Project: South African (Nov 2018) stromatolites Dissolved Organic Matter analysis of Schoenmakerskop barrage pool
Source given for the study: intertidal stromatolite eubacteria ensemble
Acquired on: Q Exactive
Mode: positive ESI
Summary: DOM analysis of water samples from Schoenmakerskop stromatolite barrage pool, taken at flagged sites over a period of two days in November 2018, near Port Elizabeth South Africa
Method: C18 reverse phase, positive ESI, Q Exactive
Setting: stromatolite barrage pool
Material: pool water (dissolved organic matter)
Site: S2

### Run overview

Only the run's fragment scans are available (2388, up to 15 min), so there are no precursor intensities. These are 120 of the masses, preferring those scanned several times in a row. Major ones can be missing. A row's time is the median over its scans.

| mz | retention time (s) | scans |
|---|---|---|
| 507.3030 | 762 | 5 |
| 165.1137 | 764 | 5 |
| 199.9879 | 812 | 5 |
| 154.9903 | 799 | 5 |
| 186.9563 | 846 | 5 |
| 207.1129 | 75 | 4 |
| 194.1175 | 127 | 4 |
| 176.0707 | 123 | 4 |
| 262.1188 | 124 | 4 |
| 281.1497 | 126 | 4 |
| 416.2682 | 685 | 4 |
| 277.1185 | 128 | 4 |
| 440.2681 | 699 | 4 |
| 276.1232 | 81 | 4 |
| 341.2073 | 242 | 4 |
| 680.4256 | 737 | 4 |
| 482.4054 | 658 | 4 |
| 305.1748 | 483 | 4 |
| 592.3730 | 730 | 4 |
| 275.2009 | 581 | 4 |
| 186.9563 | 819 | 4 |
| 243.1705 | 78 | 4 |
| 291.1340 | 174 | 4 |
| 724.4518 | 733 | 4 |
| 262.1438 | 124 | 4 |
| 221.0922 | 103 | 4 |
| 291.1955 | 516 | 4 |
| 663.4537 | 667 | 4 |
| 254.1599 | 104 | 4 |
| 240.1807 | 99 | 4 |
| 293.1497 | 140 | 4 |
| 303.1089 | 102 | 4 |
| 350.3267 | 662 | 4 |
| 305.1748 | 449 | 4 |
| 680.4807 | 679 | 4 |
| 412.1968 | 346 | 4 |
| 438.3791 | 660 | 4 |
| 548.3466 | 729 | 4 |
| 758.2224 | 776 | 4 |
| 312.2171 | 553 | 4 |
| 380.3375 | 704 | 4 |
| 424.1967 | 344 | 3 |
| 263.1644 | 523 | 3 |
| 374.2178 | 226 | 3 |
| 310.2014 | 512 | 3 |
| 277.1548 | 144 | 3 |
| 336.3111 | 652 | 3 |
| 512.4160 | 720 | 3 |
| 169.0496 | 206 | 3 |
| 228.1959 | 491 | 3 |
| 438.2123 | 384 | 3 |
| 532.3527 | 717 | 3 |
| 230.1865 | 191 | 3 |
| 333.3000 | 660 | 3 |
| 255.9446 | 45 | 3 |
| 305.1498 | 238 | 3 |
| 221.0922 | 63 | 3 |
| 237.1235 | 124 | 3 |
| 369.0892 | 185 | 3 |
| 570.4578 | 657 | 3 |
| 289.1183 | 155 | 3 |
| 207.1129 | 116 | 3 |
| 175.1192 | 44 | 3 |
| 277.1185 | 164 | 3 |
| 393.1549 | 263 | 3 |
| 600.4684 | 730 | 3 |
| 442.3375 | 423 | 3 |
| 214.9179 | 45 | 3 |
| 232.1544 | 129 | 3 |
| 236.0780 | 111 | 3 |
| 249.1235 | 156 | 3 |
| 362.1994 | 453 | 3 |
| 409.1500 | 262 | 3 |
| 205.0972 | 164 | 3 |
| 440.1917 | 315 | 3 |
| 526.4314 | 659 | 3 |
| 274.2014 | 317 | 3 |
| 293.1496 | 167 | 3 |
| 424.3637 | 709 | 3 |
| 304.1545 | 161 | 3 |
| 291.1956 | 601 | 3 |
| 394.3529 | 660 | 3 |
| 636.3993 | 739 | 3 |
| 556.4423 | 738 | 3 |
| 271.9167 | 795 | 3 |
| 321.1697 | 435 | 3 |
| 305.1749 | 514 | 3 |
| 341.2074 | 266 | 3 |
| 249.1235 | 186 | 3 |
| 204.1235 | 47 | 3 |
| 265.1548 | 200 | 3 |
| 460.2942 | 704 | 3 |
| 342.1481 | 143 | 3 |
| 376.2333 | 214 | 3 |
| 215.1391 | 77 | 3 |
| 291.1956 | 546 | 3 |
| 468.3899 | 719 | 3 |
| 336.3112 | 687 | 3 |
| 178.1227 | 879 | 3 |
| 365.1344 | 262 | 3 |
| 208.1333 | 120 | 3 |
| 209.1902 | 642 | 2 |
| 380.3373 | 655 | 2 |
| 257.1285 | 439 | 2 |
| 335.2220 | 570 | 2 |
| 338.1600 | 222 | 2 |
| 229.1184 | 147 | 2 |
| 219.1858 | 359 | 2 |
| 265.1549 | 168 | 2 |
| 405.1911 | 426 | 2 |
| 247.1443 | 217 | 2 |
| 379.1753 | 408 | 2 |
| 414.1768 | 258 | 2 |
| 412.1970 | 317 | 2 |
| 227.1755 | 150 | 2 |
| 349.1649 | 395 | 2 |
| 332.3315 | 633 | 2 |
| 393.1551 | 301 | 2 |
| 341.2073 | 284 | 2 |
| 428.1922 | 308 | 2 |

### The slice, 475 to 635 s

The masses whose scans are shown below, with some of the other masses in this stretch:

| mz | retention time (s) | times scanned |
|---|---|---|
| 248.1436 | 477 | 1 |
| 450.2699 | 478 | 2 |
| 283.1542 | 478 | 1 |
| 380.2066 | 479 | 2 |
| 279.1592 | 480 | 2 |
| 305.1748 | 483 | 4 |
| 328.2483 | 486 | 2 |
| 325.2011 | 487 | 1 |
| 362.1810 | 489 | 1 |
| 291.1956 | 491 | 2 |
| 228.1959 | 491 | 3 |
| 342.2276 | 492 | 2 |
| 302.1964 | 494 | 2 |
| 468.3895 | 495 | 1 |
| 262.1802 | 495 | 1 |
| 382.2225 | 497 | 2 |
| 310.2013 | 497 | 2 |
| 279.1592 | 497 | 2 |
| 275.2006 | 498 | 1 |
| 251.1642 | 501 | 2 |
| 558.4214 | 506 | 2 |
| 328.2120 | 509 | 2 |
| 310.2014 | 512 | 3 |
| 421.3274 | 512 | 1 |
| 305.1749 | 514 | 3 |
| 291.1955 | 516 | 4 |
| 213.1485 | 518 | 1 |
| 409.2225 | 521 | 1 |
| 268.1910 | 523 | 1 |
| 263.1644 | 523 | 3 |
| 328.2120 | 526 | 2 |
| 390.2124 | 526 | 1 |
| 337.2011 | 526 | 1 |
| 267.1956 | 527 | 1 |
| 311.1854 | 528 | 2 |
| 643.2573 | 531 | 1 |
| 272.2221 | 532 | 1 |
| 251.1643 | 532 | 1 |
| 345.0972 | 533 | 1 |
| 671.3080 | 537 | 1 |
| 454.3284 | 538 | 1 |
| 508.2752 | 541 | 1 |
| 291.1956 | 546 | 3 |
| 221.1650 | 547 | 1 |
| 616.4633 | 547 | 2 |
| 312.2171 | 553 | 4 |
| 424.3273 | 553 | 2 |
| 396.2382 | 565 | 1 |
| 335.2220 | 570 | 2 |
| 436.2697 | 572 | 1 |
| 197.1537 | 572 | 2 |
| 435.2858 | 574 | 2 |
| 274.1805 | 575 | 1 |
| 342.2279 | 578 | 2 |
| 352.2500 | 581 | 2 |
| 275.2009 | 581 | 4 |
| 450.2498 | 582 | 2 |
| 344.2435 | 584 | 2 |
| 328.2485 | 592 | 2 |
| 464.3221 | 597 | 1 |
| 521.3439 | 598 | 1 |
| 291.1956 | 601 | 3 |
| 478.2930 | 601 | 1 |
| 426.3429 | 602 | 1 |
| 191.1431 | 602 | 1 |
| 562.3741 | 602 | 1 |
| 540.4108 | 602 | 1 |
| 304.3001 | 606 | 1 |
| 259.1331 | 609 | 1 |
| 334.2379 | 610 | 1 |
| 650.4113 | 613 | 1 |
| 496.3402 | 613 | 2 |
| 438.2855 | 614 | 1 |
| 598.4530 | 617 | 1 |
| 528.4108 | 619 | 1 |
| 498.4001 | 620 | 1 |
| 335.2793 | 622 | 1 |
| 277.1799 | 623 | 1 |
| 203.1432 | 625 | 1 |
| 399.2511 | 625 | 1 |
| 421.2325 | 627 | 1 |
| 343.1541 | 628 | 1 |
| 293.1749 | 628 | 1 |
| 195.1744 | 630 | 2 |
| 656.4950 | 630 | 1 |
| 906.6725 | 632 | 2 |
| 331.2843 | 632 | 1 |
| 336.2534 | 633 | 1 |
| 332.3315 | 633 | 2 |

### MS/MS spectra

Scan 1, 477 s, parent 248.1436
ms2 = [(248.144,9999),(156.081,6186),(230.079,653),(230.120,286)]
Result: Candidate ion formulas, none certain: C18H18N+, score 0.88. If right, neutral C18H17N, [M+H]+. Small ions: 156.081 C11H10N+.

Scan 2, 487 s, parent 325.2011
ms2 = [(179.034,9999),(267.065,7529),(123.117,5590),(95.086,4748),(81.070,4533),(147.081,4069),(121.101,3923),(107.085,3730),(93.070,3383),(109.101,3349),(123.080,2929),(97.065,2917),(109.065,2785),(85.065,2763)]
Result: Ion C18H29O5+, likely [M+H]+ of C18H28O5; structure open.

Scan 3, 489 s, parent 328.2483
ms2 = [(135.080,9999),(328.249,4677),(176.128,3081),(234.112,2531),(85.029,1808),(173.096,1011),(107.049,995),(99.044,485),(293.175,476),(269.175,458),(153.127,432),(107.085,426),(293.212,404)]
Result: Ion formula C18H34NO4+; adduct and structure open. This scan alone may not settle the call.

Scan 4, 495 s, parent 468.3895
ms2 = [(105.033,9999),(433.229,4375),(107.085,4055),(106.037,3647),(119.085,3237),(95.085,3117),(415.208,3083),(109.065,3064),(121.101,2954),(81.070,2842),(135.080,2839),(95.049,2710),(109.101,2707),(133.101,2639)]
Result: Small ions: 121.101 C9H13+, 119.085 C9H11+, 109.065 C7H9O+, 107.085 C8H11+, 95.085 C7H11+.

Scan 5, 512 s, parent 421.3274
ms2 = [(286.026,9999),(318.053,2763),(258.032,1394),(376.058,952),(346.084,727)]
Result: Ion formula probably C21H45N2O6+. This scan alone may not settle the call. Some main peaks are unassigned, so the spectrum may be mixed.

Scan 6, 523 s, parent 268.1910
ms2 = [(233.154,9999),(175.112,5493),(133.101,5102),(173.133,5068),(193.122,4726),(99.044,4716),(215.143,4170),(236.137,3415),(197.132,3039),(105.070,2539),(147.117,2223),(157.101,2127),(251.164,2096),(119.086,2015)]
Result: Ion formula C15H26NO3+; adduct and structure open.

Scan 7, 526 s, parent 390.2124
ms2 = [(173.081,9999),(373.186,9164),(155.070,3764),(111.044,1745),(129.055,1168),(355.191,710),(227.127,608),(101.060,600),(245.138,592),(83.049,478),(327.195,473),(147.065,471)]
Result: Ion C18H32NO8+, likely [M+NH4]+ of C18H28O8; structure open.
Ranked candidates for C18H28O8 [M+NH4]+:
O=C1CCCCC(=O)OCCOC(=O)CCCCC(=O)OCCCCO1 (in silico), p=0.11
not listed, p=0.89

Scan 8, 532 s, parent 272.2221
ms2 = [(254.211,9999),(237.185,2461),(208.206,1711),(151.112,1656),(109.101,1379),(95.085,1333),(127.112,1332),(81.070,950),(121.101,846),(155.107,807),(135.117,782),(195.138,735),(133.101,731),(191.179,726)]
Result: Ion C15H30NO3+, likely [M+H]+ of C15H29NO3; structure open.
Ranked candidates for C15H29NO3 [M+H]+:
15-amino-15-oxopentadecanoic acid, NC(=O)CCCCCCCCCCCCCC(=O)O (in silico), p=0.16
not listed, p=0.84

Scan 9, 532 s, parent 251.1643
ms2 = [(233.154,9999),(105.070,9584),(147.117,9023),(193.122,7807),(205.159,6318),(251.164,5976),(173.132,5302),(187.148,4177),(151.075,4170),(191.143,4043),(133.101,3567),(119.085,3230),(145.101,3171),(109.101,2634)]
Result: Level 3: related to the [M+H]+ ion of parthenolide, C=C1C(=O)OC2C1CCC(C)=CCCC1(C)OC21, with +H2 (+2.0157 Da). Ion C15H23O3+, neutral C15H22O3. Likely change: two more hydrogens (a reduced form). The formula is firmer than the structure.

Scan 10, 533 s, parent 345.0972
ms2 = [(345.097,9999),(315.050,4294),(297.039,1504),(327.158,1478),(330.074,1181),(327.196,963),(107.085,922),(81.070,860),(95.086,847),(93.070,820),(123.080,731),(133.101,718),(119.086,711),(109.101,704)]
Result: Ion C18H17O7+, likely [M+H]+ of C18H16O7; structure open.

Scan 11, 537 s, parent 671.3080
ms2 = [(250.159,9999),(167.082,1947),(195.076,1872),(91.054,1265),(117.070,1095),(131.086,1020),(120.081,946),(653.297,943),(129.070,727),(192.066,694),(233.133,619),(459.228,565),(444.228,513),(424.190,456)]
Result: Ion C37H43N4O8+, likely [M+H]+ of C37H42N4O8; structure open.

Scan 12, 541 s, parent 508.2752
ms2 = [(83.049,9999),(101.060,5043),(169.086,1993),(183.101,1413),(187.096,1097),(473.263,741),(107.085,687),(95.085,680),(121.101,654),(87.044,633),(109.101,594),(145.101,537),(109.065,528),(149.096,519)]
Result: Ion C23H42NO11+, likely [M+NH4]+ of C23H38O11; structure open. Class: Carboxylic acids and derivatives.

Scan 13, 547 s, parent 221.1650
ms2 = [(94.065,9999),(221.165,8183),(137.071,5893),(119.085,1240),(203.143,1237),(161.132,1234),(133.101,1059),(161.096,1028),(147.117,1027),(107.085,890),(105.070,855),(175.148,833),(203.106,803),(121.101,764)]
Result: Ion C13H21N2O+, likely [M+H]+ of C13H20N2O; structure open.

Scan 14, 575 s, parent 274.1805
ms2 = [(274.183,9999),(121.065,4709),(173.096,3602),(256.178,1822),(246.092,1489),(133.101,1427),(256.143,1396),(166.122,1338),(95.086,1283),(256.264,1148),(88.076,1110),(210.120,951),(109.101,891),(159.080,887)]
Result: Small ions: 166.122 C10H16NO+, 133.101 C10H13+, 121.065 C8H9O+, 95.086 C7H11+, 88.076 C4H10NO+.

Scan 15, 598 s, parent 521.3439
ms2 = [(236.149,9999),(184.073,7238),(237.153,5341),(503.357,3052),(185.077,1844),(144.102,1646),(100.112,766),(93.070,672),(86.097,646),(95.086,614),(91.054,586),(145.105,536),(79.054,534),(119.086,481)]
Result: Ion formula C26H51NO7P+; adduct and structure open. The selected precursor is its M+1 isotope peak.

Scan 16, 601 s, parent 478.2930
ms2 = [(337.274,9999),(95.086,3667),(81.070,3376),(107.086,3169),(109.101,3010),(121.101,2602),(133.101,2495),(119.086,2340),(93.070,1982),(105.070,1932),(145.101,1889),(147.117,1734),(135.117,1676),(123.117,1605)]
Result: LPE 18:2, C23H44NO7P, [M+H]+; lysophosphatidylethanolamine by its class-specific fragments.

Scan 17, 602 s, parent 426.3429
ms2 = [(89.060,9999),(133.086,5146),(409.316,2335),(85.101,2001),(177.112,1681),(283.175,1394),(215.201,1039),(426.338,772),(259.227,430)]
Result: Ion C21H48NO7+, likely [M+NH4]+ of C21H44O7; structure open. Class: Organooxygen compounds.
Ranked candidates for C21H44O7 [M+NH4]+:
CCCCCCCCCOCCOCCOCCOCCOCCOCCO, p=0.49
not listed, p=0.51

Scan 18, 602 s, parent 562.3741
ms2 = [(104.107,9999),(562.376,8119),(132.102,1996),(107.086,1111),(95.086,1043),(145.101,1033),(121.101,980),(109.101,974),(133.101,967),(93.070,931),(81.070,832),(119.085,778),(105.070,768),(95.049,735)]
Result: Ion formula C32H52NO7+; adduct and structure open.

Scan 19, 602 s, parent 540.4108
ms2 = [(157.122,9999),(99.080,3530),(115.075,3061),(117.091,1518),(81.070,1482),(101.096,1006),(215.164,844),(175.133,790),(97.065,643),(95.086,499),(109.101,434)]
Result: Ion C27H58NO9+, likely [M+NH4]+ of C27H54O9; structure open. Class: Organooxygen compounds.
Ranked candidates for C27H54O9 [M+NH4]+:
C=CCOCC(C)OCC(C)OCC(C)OCC(C)OCC(C)OCC(C)OCC(C)OCC(C)O (in silico), p=0.20
not listed, p=0.80

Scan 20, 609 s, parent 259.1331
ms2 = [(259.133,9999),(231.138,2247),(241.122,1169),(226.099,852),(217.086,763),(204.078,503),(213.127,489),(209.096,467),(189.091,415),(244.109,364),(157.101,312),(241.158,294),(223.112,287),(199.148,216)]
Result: Ion formula C16H19O3+; adduct and structure open.

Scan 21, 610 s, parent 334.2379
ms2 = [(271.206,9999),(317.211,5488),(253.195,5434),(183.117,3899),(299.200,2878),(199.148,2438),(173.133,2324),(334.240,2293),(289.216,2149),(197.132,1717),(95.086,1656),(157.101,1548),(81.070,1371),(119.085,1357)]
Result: Ion formula C20H32NO3+; adduct and structure open.

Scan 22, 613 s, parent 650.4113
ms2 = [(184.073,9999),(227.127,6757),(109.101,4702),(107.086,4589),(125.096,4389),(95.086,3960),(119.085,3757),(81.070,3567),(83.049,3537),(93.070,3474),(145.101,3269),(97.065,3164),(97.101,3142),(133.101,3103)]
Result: Small ions: 125.096 C8H13O+, 119.085 C9H11+, 109.101 C8H13+, 107.086 C8H11+, 95.086 C7H11+.

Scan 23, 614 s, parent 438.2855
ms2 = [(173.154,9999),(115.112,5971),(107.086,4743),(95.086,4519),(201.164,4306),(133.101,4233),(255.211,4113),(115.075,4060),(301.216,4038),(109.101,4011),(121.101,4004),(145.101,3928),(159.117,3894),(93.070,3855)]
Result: Ion formula C24H40NO6+; adduct and structure open.

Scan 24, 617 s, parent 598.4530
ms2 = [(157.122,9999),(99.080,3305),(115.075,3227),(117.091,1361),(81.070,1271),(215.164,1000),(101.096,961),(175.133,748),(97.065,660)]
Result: Ion C30H64NO10+, likely [M+NH4]+ of C30H60O10; structure open. Class: Organooxygen compounds.
Ranked candidates for C30H60O10 [M+NH4]+:
C=CCOCC(C)OCC(C)OCC(C)OCC(C)OCC(C)OCC(C)OCC(C)OCC(C)OCC(C)O (in silico), p=0.16
C=CCOC(C)COC(C)COC(C)COC(C)COC(C)COC(C)COC(C)COC(C)COC(C)CO (in silico), p=0.04
1,5,9,13,17,21,25,29,33,37-decaoxacyclotetracontane, C1COCCCOCCCOCCCOCCCOCCCOCCCOCCCOCCCOCCCOC1, p=0.03
not listed, p=0.77

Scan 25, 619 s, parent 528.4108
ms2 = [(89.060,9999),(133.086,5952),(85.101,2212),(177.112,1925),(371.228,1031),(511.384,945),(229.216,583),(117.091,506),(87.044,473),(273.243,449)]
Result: Ion C26H58NO9+, likely [M+NH4]+ of C26H54O9; structure open.
Ranked candidates for C26H54O9 [M+NH4]+:
CCCCCCCCCCOCCOCCOCCOCCOCCOCCOCCOCCO, p=0.46
CC(C)CCCCCCCOCCOCCOCCOCCOCCOCCOCCOCCO, p=0.05
not listed, p=0.49

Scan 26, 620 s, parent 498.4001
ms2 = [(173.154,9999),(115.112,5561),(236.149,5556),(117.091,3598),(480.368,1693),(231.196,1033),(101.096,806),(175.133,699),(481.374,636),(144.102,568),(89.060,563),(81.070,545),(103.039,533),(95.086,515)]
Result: Ion formula C25H56NO8+; adduct and structure open. Class: Organooxygen compounds.

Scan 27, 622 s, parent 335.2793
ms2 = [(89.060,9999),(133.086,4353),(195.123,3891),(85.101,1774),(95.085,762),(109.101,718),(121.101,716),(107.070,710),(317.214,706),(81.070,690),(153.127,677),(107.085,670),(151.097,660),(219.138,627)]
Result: Ion C18H39O5+, likely [M+H]+ of C18H38O5; structure open. Class: Organooxygen compounds.

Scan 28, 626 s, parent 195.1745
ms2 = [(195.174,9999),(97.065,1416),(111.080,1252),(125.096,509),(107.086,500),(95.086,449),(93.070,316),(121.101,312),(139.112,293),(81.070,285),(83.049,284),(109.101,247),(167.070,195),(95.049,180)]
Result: Ion formula C13H23O+; adduct and structure open.

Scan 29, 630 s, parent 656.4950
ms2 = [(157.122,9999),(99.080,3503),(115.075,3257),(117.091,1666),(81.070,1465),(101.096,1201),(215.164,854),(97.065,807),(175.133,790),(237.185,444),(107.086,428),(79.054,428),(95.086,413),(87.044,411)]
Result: Ion C33H70NO11+, likely [M+NH4]+ of C33H66O11; structure open.
Ranked candidates for C33H66O11 [M+NH4]+:
C=CCOCC(C)OCC(C)OCC(C)OCC(C)OCC(C)OCC(C)OCC(C)OCC(C)OCC(C)OCC(C)O (in silico), p=0.07
C=CCOC(C)COC(C)COC(C)COC(C)COC(C)COC(C)COC(C)COC(C)COC(C)COC(C)CO (in silico), p=0.04
not listed, p=0.89

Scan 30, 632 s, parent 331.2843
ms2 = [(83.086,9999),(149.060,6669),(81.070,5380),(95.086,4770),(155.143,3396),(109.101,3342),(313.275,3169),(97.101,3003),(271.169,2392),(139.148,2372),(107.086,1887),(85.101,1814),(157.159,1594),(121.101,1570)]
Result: Ion C19H39O4+, likely [M+H]+ of C19H38O4; structure open.

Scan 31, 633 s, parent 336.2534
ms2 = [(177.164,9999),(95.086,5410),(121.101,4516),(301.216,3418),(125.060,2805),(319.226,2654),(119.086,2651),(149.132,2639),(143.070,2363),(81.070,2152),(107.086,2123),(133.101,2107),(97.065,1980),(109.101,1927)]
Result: Ion formula C20H34NO3+; adduct and structure open.

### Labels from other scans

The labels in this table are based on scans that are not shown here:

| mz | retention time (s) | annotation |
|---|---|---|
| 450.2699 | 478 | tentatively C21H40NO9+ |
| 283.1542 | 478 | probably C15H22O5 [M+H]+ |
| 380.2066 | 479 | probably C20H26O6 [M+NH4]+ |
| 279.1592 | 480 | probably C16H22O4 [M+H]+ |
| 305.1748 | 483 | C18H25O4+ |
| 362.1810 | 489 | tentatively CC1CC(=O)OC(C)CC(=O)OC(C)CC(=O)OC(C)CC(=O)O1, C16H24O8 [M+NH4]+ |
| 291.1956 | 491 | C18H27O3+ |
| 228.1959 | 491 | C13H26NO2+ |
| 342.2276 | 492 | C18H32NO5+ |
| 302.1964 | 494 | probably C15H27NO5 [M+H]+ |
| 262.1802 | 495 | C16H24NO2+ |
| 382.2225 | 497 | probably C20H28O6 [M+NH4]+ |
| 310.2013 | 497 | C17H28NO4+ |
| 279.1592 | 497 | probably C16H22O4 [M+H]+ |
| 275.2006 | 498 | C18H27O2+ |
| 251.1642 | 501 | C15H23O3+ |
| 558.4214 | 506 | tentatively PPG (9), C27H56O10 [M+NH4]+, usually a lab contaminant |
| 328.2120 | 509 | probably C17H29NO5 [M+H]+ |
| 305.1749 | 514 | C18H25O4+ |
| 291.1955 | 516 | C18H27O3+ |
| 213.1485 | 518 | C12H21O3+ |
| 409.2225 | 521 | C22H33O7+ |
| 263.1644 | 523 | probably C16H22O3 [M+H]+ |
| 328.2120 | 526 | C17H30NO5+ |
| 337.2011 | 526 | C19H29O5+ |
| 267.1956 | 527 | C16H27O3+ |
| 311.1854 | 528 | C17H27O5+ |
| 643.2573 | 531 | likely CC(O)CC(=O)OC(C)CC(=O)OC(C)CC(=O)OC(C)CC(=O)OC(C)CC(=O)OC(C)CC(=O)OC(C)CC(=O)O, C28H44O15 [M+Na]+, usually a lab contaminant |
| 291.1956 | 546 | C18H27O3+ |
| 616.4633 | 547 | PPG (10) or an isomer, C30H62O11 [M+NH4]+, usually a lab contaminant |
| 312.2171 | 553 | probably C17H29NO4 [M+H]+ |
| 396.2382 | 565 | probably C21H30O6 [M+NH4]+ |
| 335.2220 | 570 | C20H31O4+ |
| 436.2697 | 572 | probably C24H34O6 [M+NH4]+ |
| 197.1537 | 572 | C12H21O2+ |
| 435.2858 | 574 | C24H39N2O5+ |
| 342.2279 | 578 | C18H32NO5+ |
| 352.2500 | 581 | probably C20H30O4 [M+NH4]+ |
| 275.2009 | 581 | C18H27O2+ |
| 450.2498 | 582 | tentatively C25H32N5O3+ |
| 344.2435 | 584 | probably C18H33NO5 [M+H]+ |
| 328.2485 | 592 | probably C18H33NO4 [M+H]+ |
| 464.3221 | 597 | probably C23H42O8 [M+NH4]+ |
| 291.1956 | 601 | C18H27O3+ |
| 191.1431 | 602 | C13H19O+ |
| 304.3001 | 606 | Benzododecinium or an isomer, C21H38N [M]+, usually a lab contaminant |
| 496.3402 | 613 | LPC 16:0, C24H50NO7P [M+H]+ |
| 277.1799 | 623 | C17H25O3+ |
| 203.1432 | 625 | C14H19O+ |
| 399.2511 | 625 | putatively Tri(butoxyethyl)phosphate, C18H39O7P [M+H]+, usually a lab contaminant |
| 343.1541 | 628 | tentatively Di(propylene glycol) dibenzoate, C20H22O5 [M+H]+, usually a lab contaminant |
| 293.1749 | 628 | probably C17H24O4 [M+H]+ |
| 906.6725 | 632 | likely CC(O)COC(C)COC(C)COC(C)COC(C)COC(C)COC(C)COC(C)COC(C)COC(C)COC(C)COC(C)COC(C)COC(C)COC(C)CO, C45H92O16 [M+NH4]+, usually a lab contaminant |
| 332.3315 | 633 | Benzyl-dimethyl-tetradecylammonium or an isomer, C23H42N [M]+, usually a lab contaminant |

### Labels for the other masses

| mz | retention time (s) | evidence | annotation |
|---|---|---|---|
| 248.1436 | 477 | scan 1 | unassigned |
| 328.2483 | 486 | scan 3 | probably C18H34NO4+ |
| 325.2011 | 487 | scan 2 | probably C18H28O5 [M+H]+ |
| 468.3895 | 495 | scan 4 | unassigned |
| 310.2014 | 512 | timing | probably [M+H-H2O]+ of the molecule that gives 328.2120 (C17H29NO5) |
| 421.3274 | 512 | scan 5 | tentatively C21H45N2O6+ (the spectrum may be mixed) |
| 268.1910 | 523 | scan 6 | C15H26NO3+ |
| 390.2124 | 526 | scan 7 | probably C18H28O8 [M+NH4]+ |
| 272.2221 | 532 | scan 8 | probably C15H29NO3 [M+H]+ |
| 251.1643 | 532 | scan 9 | probably C15H22O3 [M+H]+ |
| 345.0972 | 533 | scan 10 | probably C18H16O7 [M+H]+ |
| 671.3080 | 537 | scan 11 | probably C37H42N4O8 [M+H]+ |
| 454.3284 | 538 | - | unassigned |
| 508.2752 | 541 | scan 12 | probably C23H38O11 [M+NH4]+ |
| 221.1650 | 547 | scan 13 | probably C13H20N2O [M+H]+ |
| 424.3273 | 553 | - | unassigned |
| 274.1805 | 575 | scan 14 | unassigned |
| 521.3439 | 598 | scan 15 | perhaps an isotope peak of C26H51NO7P+ |
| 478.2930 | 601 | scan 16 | LPE 18:2, C23H44NO7P [M+H]+ |
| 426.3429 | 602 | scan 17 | probably C21H44O7 [M+NH4]+ |
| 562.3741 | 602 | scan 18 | C32H52NO7+ |
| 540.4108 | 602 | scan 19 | probably C27H54O9 [M+NH4]+ |
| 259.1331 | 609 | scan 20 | C16H19O3+ |
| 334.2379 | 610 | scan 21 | C20H32NO3+ |
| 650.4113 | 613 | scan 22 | unassigned |
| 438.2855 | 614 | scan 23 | C24H40NO6+ |
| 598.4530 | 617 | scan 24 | probably C30H60O10 [M+NH4]+ |
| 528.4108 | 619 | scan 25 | probably C26H54O9 [M+NH4]+, in a PEG-type series, so probably a contaminant |
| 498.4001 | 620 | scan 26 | C25H56NO8+, in a PEG-type series, so probably a contaminant |
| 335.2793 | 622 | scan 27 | probably C18H38O5 [M+H]+ |
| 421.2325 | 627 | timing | probably [M+Na]+ of the molecule that gives 399.2511 (putatively Tri(butoxyethyl)phosphate), usually a lab contaminant |
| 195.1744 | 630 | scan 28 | C13H23O+ |
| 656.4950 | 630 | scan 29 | probably C33H66O11 [M+NH4]+ |
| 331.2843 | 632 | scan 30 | probably C19H38O4 [M+H]+ |
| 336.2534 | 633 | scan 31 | C20H34NO3+ |

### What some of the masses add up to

- At 509 s, 2 masses probably come from one molecule, C17H29NO5: 328.2120 [M+H]+ and 310.2014 [M+H-H2O]+.
- At 625 s, 2 masses probably come from one molecule, putatively Tri(butoxyethyl)phosphate (C18H39O7P), usually a lab contaminant: 399.2511 [M+H]+ and 421.2325 [M+Na]+.